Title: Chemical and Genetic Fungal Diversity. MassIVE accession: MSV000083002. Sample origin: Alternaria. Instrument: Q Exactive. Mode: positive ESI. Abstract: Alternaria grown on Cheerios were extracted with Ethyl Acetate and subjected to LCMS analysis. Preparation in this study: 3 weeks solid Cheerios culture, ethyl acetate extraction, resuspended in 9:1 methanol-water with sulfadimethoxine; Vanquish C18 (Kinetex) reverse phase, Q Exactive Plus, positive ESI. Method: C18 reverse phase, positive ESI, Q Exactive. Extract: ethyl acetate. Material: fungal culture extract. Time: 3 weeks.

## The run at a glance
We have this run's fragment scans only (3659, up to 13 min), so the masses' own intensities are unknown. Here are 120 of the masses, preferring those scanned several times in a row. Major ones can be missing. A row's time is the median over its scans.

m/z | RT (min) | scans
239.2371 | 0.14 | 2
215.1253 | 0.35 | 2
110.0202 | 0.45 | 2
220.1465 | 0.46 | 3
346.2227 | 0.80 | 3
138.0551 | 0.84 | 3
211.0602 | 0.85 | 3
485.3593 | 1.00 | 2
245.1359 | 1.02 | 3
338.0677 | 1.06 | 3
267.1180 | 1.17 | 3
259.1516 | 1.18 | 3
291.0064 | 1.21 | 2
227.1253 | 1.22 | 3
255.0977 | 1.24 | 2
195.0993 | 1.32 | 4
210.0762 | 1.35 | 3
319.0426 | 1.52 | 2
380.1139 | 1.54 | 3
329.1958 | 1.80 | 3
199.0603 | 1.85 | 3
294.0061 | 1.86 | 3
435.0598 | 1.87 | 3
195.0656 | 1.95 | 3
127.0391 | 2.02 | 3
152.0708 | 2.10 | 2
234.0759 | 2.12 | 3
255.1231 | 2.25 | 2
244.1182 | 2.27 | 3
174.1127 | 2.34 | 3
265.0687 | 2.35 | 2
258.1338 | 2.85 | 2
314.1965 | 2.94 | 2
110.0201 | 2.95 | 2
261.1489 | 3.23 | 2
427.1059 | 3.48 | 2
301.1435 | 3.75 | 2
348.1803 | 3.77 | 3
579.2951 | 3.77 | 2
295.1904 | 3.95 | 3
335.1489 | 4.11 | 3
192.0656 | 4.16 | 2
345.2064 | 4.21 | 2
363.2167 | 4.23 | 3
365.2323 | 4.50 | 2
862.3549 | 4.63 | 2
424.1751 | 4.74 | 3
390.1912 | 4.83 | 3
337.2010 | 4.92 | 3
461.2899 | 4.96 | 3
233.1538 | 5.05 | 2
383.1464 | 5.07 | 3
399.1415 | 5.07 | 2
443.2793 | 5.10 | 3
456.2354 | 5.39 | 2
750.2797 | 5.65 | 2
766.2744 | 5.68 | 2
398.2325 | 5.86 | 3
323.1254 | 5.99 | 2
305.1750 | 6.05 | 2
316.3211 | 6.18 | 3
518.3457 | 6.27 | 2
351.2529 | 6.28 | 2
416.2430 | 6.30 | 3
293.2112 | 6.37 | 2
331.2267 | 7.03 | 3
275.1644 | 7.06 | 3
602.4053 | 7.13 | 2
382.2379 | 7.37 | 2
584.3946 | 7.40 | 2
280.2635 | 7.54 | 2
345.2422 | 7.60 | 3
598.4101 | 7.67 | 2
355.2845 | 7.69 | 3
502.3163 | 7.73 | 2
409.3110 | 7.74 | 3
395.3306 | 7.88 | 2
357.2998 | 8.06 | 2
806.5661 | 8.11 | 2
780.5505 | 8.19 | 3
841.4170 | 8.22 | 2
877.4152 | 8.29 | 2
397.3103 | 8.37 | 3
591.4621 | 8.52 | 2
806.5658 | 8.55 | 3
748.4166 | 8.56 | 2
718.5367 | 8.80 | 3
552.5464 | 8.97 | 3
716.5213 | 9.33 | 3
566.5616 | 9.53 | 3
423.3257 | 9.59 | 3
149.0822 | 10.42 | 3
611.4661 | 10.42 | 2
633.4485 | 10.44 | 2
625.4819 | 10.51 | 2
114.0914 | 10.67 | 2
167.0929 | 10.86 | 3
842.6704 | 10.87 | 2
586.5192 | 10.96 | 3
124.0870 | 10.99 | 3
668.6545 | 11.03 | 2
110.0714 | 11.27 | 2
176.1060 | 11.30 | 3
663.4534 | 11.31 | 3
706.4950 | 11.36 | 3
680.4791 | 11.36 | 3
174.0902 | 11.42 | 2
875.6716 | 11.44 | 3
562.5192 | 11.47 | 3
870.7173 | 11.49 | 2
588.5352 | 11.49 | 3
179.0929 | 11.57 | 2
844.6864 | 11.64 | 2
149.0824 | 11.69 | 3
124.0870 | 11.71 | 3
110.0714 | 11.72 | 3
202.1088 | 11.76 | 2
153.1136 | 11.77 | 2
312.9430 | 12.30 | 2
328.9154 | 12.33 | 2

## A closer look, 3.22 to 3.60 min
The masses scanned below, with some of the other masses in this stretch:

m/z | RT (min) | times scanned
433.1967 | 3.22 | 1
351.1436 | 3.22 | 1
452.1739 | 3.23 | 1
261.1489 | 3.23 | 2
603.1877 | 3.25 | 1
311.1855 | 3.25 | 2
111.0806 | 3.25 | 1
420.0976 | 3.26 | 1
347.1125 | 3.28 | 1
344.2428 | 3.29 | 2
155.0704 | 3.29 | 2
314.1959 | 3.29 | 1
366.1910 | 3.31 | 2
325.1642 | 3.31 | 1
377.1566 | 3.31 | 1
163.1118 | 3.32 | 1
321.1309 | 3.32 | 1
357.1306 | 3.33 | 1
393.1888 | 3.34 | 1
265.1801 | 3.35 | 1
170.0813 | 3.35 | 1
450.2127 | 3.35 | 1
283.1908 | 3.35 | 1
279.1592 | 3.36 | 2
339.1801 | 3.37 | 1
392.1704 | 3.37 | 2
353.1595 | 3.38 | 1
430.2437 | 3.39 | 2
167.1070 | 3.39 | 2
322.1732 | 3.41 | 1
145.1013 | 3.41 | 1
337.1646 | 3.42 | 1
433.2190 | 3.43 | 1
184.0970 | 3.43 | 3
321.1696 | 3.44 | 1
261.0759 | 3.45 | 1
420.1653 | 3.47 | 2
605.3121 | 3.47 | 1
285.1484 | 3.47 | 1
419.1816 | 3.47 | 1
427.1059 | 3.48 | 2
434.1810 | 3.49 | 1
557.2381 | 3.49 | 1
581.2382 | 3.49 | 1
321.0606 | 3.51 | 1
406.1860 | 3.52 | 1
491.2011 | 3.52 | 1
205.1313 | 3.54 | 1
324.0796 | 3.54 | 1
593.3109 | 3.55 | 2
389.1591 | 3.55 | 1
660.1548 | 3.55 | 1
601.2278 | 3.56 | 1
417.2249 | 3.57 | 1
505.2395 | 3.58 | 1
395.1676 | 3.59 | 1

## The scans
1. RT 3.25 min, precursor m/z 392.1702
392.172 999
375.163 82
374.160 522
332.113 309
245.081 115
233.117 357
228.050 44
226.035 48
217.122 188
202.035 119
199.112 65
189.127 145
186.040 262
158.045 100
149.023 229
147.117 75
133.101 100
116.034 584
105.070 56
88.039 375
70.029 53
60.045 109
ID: Likely formula C20H25NO7 ([M+H]+, ion C20H26NO7+). Confidence 0.94.
Peak formulas, by exact mass: 392.172 C20H26NO7+ (precursor) | 374.160 C20H24NO6+ | 332.113 C17H18NO6+ | 245.081 C14H13O4+ | 233.117 C14H17O3+ | 228.050 C9H10NO6+ | 226.035 C9H8NO6+ | 217.122 C14H17O2+ | 202.035 C7H8NO6+ | 199.112 C14H15O+ | 189.127 C13H17O+ | 186.040 C7H8NO5+ | 158.045 C6H8NO4+ | 149.023 C8H5O3+ | 147.117 C11H15+ | 133.101 C10H13+ | 116.034 C4H6NO3+ | 105.070 C8H9+ | 88.039 C3H6NO2+ | 70.029 C3H4NO+ | 60.045 C2H6NO+

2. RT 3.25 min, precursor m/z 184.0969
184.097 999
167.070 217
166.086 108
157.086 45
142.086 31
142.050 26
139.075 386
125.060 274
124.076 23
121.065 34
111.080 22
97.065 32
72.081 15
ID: The ion is C9H14NO3+. Confidence 1.00.
Peak formulas, by exact mass: 184.097 C9H14NO3+ (precursor) | 167.070 C9H11O3+ | 166.086 C9H12NO2+ | 157.086 C8H13O3+ | 142.086 C7H12NO2+ | 142.050 C6H8NO3+ | 139.075 C8H11O2+ | 125.060 C7H9O2+ | 124.076 C7H10NO+ | 121.065 C8H9O+ | 111.080 C7H11O+ | 97.065 C6H9O+ | 72.081 C4H10N+

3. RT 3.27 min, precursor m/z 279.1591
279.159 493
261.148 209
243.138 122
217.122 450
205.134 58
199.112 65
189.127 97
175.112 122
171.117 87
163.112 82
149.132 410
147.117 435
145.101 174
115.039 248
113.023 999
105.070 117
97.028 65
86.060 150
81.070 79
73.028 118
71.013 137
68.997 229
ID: The ion is C16H23O4+. Confidence 1.00.
Peak formulas, by exact mass: 279.159 C16H23O4+ (precursor) | 261.148 C16H21O3+ | 243.138 C16H19O2+ | 217.122 C14H17O2+ | 199.112 C14H15O+ | 189.127 C13H17O+ | 175.112 C12H15O+ | 171.117 C13H15+ | 163.112 C11H15O+ | 149.132 C11H17+ | 147.117 C11H15+ | 145.101 C11H13+ | 115.039 C5H7O3+ | 113.023 C5H5O3+ | 105.070 C8H9+ | 97.028 C5H5O2+ | 81.070 C6H9+ | 73.028 C3H5O2+ | 71.013 C3H3O2+ | 68.997 C3HO2+

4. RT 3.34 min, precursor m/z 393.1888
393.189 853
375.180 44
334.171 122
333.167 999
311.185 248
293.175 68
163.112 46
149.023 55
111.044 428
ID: Likely formula C19H30O7 ([M+Na]+, ion C19H30NaO7+). Confidence 0.98.
Peak formulas, by exact mass: 393.189 C19H30NaO7+ (precursor) | 333.167 C17H26NaO5+ | 311.185 C17H27O5+ | 293.175 C17H25O4+ | 163.112 C11H15O+ | 149.023 C8H5O3+ | 111.044 C6H7O2+

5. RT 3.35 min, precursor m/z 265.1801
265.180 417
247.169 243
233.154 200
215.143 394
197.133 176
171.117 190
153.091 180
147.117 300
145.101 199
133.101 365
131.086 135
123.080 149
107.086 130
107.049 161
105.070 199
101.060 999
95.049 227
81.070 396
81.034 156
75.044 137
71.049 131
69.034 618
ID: The ion is C16H25O3+. Confidence 0.99.
Peak formulas, by exact mass: 265.180 C16H25O3+ (precursor) | 247.169 C16H23O2+ | 233.154 C15H21O2+ | 215.143 C15H19O+ | 197.133 C15H17+ | 171.117 C13H15+ | 153.091 C9H13O2+ | 147.117 C11H15+ | 145.101 C11H13+ | 133.101 C10H13+ | 131.086 C10H11+ | 123.080 C8H11O+ | 107.086 C8H11+ | 107.049 C7H7O+ | 105.070 C8H9+ | 101.060 C5H9O2+ | 95.049 C6H7O+ | 81.070 C6H9+ | 81.034 C5H5O+ | 75.044 C3H7O2+ | 71.049 C4H7O+ | 69.034 C4H5O+

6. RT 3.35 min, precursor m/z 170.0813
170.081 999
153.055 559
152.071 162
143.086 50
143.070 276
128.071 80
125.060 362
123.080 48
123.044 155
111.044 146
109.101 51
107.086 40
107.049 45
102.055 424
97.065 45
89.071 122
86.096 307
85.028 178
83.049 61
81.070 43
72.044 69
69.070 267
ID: The ion is C8H12NO3+. Confidence 1.00.
Peak formulas, by exact mass: 170.081 C8H12NO3+ (precursor) | 153.055 C8H9O3+ | 152.071 C8H10NO2+ | 143.070 C7H11O3+ | 128.071 C6H10NO2+ | 125.060 C7H9O2+ | 123.044 C7H7O2+ | 111.044 C6H7O2+ | 107.049 C7H7O+ | 102.055 C4H8NO2+ | 97.065 C6H9O+ | 86.096 C5H12N+ | 85.028 C4H5O2+ | 83.049 C5H7O+ | 81.070 C6H9+ | 72.044 C3H6NO+ | 69.070 C5H9+

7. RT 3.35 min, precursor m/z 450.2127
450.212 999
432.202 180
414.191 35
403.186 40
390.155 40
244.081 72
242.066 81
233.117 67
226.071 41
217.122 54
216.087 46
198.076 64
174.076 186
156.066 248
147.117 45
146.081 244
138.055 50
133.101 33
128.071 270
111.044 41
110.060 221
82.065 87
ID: The ion is C23H32NO8+. Confidence 0.97.
Peak formulas, by exact mass: 450.212 C23H32NO8+ (precursor) | 432.202 C23H30NO7+ | 414.191 C23H28NO6+ | 390.155 C20H24NO7+ | 244.081 C10H14NO6+ | 242.066 C10H12NO6+ | 233.117 C14H17O3+ | 226.071 C10H12NO5+ | 217.122 C14H17O2+ | 216.087 C9H14NO5+ | 198.076 C9H12NO4+ | 174.076 C7H12NO4+ | 156.066 C7H10NO3+ | 147.117 C11H15+ | 146.081 C6H12NO3+ | 138.055 C7H8NO2+ | 133.101 C10H13+ | 128.071 C6H10NO2+ | 111.044 C6H7O2+ | 110.060 C6H8NO+ | 82.065 C5H8N+

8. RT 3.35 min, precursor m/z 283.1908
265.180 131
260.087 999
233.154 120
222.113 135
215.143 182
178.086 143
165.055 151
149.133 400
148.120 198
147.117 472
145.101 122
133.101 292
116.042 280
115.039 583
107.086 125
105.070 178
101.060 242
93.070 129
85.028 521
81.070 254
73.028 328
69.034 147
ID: Best ion formula, uncertain: C16H27O4+. Confidence 0.66.
Peak formulas, by exact mass: 265.180 C16H25O3+ | 233.154 C15H21O2+ | 215.143 C15H19O+ | 149.133 C11H17+ | 147.117 C11H15+ | 145.101 C11H13+ | 133.101 C10H13+ | 115.039 C5H7O3+ | 107.086 C8H11+ | 105.070 C8H9+ | 101.060 C5H9O2+ | 93.070 C7H9+ | 85.028 C4H5O2+ | 81.070 C6H9+ | 73.028 C3H5O2+ | 69.034 C4H5O+

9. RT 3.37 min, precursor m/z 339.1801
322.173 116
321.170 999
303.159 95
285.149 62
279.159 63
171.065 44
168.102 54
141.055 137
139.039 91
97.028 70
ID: Likely formula C18H26O6 ([M+H]+, ion C18H27O6+). Confidence 0.98.
Peak formulas, by exact mass: 321.170 C18H25O5+ | 303.159 C18H23O4+ | 285.149 C18H21O3+ | 279.159 C16H23O4+ | 171.065 C8H11O4+ | 141.055 C7H9O3+ | 139.039 C7H7O3+ | 97.028 C5H5O2+

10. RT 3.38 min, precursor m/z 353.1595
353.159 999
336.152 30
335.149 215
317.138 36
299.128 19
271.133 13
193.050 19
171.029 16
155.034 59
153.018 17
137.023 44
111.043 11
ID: Likely formula C18H24O7 ([M+H]+, ion C18H25O7+). Confidence 0.81.
Peak formulas, by exact mass: 353.159 C18H25O7+ (precursor) | 335.149 C18H23O6+ | 317.138 C18H21O5+ | 299.128 C18H19O4+ | 271.133 C17H19O3+ | 193.050 C10H9O4+ | 171.029 C7H7O5+ | 155.034 C7H7O4+ | 153.018 C7H5O4+ | 137.023 C7H5O3+

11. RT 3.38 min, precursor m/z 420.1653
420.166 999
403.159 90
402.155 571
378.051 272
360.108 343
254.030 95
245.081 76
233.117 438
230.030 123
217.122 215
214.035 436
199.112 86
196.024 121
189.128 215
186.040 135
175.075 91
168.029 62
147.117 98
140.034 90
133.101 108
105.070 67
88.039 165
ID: Likely formula C21H25NO8 ([M+H]+, ion C21H26NO8+). Confidence 0.92.
Peak formulas, by exact mass: 420.166 C21H26NO8+ (precursor) | 402.155 C21H24NO7+ | 360.108 C18H18NO7+ | 254.030 C10H8NO7+ | 245.081 C14H13O4+ | 233.117 C14H17O3+ | 230.030 C8H8NO7+ | 217.122 C14H17O2+ | 214.035 C8H8NO6+ | 199.112 C14H15O+ | 196.024 C8H6NO5+ | 189.128 C13H17O+ | 186.040 C7H8NO5+ | 175.075 C11H11O2+ | 168.029 C7H6NO4+ | 147.117 C11H15+ | 140.034 C6H6NO3+ | 133.101 C10H13+ | 105.070 C8H9+ | 88.039 C3H6NO2+

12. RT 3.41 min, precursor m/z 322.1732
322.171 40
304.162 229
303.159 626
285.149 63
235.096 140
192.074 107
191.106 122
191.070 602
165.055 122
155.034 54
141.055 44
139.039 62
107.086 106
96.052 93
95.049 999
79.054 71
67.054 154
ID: Likely formula C18H24O5 ([M+H]+, ion C18H25O5+). What was isolated is the M+1 isotope of that ion. Confidence 0.78.

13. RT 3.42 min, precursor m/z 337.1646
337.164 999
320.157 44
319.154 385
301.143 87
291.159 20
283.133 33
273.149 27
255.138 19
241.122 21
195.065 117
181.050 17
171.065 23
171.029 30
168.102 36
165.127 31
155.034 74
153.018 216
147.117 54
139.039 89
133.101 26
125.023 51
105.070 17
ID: Likely formula C18H24O6 ([M+H]+, ion C18H25O6+). Confidence 0.98.
Peak formulas, by exact mass: 337.164 C18H25O6+ (precursor) | 319.154 C18H23O5+ | 301.143 C18H21O4+ | 291.159 C17H23O4+ | 283.133 C18H19O3+ | 273.149 C17H21O3+ | 255.138 C17H19O2+ | 241.122 C16H17O2+ | 195.065 C10H11O4+ | 181.050 C9H9O4+ | 171.065 C8H11O4+ | 171.029 C7H7O5+ | 165.127 C11H17O+ | 155.034 C7H7O4+ | 153.018 C7H5O4+ | 147.117 C11H15+ | 139.039 C7H7O3+ | 133.101 C10H13+ | 125.023 C6H5O3+ | 105.070 C8H9+

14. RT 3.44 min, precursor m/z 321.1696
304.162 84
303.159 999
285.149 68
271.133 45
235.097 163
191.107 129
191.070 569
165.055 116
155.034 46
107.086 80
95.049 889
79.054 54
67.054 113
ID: Likely formula C18H24O5 ([M+H]+, ion C18H25O5+). Confidence 0.92.
Peak formulas, by exact mass: 303.159 C18H23O4+ | 285.149 C18H21O3+ | 271.133 C17H19O3+ | 235.097 C13H15O4+ | 191.107 C12H15O2+ | 191.070 C11H11O3+ | 165.055 C9H9O3+ | 155.034 C7H7O4+ | 107.086 C8H11+ | 95.049 C6H7O+ | 79.054 C6H7+ | 67.054 C5H7+

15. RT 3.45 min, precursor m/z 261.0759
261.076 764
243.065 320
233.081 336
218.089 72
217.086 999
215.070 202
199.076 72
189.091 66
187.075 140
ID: The ion is C14H13O5+. Confidence 1.00.
Peak formulas, by exact mass: 261.076 C14H13O5+ (precursor) | 243.065 C14H11O4+ | 233.081 C13H13O4+ | 217.086 C13H13O3+ | 215.070 C13H11O3+ | 199.076 C13H11O2+ | 189.091 C12H13O2+ | 187.075 C12H11O2+

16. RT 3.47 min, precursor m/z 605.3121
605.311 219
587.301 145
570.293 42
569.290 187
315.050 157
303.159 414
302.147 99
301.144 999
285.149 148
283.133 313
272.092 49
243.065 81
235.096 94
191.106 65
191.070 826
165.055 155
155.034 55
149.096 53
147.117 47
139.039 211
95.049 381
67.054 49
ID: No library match. Tentative formulas, best first: C36H45O8+ 0.79. If right, neutral C36H44O8, [M+H]+. Under C36H45O8+: fragment formulas: 587.301 C36H43O7+, 569.290 C36H41O6+, 315.050 C16H11O7+, 303.159 C18H23O4+, 301.144 C18H21O4+, 285.149 C18H21O3+, 283.133 C18H19O3+, 243.065 C14H11O4+, 235.096 C13H15O4+, 191.106 C12H15O2+, 191.070 C11H11O3+, 165.055 C9H9O3+, 155.034 C7H7O4+, 149.096 C10H13O+, 147.117 C11H15+, 139.039 C7H7O3+, 95.049 C6H7O+, 67.054 C5H7+. Mass differences fit H2O to 587.301, 2 H2O to 569.290.

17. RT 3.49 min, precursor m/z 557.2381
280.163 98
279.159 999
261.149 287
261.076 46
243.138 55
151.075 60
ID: The ion is C30H37O10+. Confidence 0.95.
Peak formulas, by exact mass: 279.159 C16H23O4+ | 261.149 C16H21O3+ | 261.076 C14H13O5+ | 243.138 C16H19O2+ | 151.075 C9H11O2+

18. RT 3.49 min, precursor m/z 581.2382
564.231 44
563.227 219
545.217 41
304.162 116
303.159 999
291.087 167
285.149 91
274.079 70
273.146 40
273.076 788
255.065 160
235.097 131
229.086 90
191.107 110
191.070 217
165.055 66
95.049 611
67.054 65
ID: The ion is C32H37O10+. Confidence 0.97.
Peak formulas, by exact mass: 563.227 C32H35O9+ | 545.217 C32H33O8+ | 303.159 C18H23O4+ | 291.087 C15H15O6+ | 285.149 C18H21O3+ | 273.076 C15H13O5+ | 255.065 C15H11O4+ | 235.097 C13H15O4+ | 229.086 C14H13O3+ | 191.107 C12H15O2+ | 191.070 C11H11O3+ | 165.055 C9H9O3+ | 95.049 C6H7O+ | 67.054 C5H7+

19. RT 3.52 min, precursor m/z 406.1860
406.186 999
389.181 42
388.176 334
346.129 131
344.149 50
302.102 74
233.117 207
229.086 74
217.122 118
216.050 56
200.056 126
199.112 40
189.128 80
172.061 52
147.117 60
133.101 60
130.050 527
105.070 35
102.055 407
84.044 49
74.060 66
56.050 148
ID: Likely formula C21H27NO7 ([M+H]+, ion C21H28NO7+). Confidence 0.96.
Peak formulas, by exact mass: 406.186 C21H28NO7+ (precursor) | 388.176 C21H26NO6+ | 346.129 C18H20NO6+ | 344.149 C19H22NO5+ | 302.102 C16H16NO5+ | 233.117 C14H17O3+ | 229.086 C14H13O3+ | 217.122 C14H17O2+ | 216.050 C8H10NO6+ | 200.056 C8H10NO5+ | 199.112 C14H15O+ | 189.128 C13H17O+ | 172.061 C7H10NO4+ | 147.117 C11H15+ | 133.101 C10H13+ | 130.050 C5H8NO3+ | 105.070 C8H9+ | 102.055 C4H8NO2+ | 84.044 C4H6NO+ | 74.060 C3H8NO+ | 56.050 C3H6N+

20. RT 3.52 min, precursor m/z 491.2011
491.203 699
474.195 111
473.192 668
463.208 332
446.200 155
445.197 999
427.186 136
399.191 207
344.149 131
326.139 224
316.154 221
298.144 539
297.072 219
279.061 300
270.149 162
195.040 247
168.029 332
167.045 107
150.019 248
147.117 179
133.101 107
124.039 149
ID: Likely formula C24H30N2O9 ([M+H]+, ion C24H31N2O9+). Confidence 0.83.
Peak formulas, by exact mass: 491.203 C24H31N2O9+ (precursor) | 473.192 C24H29N2O8+ | 463.208 C23H31N2O8+ | 445.197 C23H29N2O7+ | 427.186 C23H27N2O6+ | 399.191 C22H27N2O5+ | 344.149 C19H22NO5+ | 326.139 C19H20NO4+ | 316.154 C18H22NO4+ | 298.144 C18H20NO3+ | 297.072 C12H13N2O7+ | 279.061 C12H11N2O6+ | 270.149 C17H20NO2+ | 195.040 C8H7N2O4+ | 168.029 C7H6NO4+ | 167.045 C7H7N2O3+ | 150.019 C7H4NO3+ | 147.117 C11H15+ | 133.101 C10H13+ | 124.039 C6H6NO2+

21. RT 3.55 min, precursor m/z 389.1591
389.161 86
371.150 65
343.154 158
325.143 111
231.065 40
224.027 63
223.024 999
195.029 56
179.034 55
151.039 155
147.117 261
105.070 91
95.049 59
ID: Likely formula C21H24O7 ([M+H]+, ion C21H25O7+). Confidence 0.87.
Peak formulas, by exact mass: 389.161 C21H25O7+ (precursor) | 371.150 C21H23O6+ | 343.154 C20H23O5+ | 325.143 C20H21O4+ | 231.065 C13H11O4+ | 223.024 C10H7O6+ | 195.029 C9H7O5+ | 179.034 C9H7O4+ | 151.039 C8H7O3+ | 147.117 C11H15+ | 105.070 C8H9+ | 95.049 C6H7O+

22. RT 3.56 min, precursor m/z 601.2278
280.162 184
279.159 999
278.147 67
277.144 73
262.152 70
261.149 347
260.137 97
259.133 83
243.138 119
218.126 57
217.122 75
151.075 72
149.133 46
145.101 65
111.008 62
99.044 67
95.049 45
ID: Best ion formula, uncertain: C31H37O12+. Confidence 0.84.
Peak formulas, by exact mass: 279.159 C16H23O4+ | 277.144 C16H21O4+ | 261.149 C16H21O3+ | 259.133 C16H19O3+ | 243.138 C16H19O2+ | 217.122 C14H17O2+ | 151.075 C9H11O2+ | 149.133 C11H17+ | 145.101 C11H13+ | 111.008 C5H3O3+ | 99.044 C5H7O2+ | 95.049 C6H7O+

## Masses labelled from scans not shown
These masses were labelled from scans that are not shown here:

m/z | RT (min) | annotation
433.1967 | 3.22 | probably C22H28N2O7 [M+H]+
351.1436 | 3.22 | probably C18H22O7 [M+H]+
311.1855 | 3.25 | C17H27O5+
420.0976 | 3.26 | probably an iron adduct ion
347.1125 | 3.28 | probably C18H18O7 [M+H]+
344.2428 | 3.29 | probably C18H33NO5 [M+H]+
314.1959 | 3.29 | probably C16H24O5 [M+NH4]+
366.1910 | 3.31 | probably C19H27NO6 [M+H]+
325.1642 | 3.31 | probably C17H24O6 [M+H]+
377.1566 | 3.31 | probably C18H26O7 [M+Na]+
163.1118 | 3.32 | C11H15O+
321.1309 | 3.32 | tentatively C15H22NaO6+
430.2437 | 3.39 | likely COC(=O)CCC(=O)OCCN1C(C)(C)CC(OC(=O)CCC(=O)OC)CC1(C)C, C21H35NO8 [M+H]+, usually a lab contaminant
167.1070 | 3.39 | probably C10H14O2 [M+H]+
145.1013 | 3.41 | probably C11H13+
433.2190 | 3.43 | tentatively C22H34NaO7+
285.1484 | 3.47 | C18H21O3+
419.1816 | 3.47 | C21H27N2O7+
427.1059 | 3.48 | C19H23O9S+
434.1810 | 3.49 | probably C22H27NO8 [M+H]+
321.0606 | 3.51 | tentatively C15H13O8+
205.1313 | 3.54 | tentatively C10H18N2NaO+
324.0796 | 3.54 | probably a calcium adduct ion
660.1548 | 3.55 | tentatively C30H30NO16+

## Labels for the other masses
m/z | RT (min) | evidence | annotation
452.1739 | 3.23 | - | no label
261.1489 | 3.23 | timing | probably [M+H-2H2O]+ of the molecule that gives 314.1959 (C16H24O5)
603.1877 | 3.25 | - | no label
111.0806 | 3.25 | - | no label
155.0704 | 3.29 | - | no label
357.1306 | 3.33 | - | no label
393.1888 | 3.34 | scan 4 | probably C19H30O7 [M+Na]+
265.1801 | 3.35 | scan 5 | C16H25O3+
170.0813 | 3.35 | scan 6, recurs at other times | C8H12NO3+ (perhaps background, or a peak's tail)
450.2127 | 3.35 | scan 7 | C23H32NO8+
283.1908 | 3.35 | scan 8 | tentatively C16H27O4+
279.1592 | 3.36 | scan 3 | C16H23O4+
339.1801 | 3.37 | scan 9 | probably C18H26O6 [M+H]+
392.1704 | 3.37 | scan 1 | probably C20H25NO7 [M+H]+
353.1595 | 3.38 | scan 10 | probably C18H24O7 [M+H]+
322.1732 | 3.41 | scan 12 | perhaps an isotope peak of C18H25O5+
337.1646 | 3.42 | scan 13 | probably C18H24O6 [M+H]+
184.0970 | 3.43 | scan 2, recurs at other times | C9H14NO3+ (perhaps background, or a peak's tail)
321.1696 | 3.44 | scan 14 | probably C18H24O5 [M+H]+
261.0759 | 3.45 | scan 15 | C14H13O5+
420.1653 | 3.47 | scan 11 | probably C21H25NO8 [M+H]+
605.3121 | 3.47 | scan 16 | no label
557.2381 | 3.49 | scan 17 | C30H37O10+
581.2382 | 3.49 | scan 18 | C32H37O10+
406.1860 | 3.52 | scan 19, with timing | probably [M+NH4]+ of the molecule that gives 389.1591 (C21H24O7)
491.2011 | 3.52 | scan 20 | probably C24H30N2O9 [M+H]+
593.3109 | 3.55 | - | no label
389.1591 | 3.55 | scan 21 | probably C21H24O7 [M+H]+
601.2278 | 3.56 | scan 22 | tentatively C31H37O12+
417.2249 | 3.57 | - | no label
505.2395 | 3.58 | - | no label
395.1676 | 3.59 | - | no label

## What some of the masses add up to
- At 3.29 min, 2 masses probably come from one molecule, C16H24O5: 314.1959 [M+NH4]+ and 261.1489 [M+H-2H2O]+.
- At 3.55 min, 2 masses probably come from one molecule, C21H24O7: 389.1591 [M+H]+ and 406.1860 [M+NH4]+.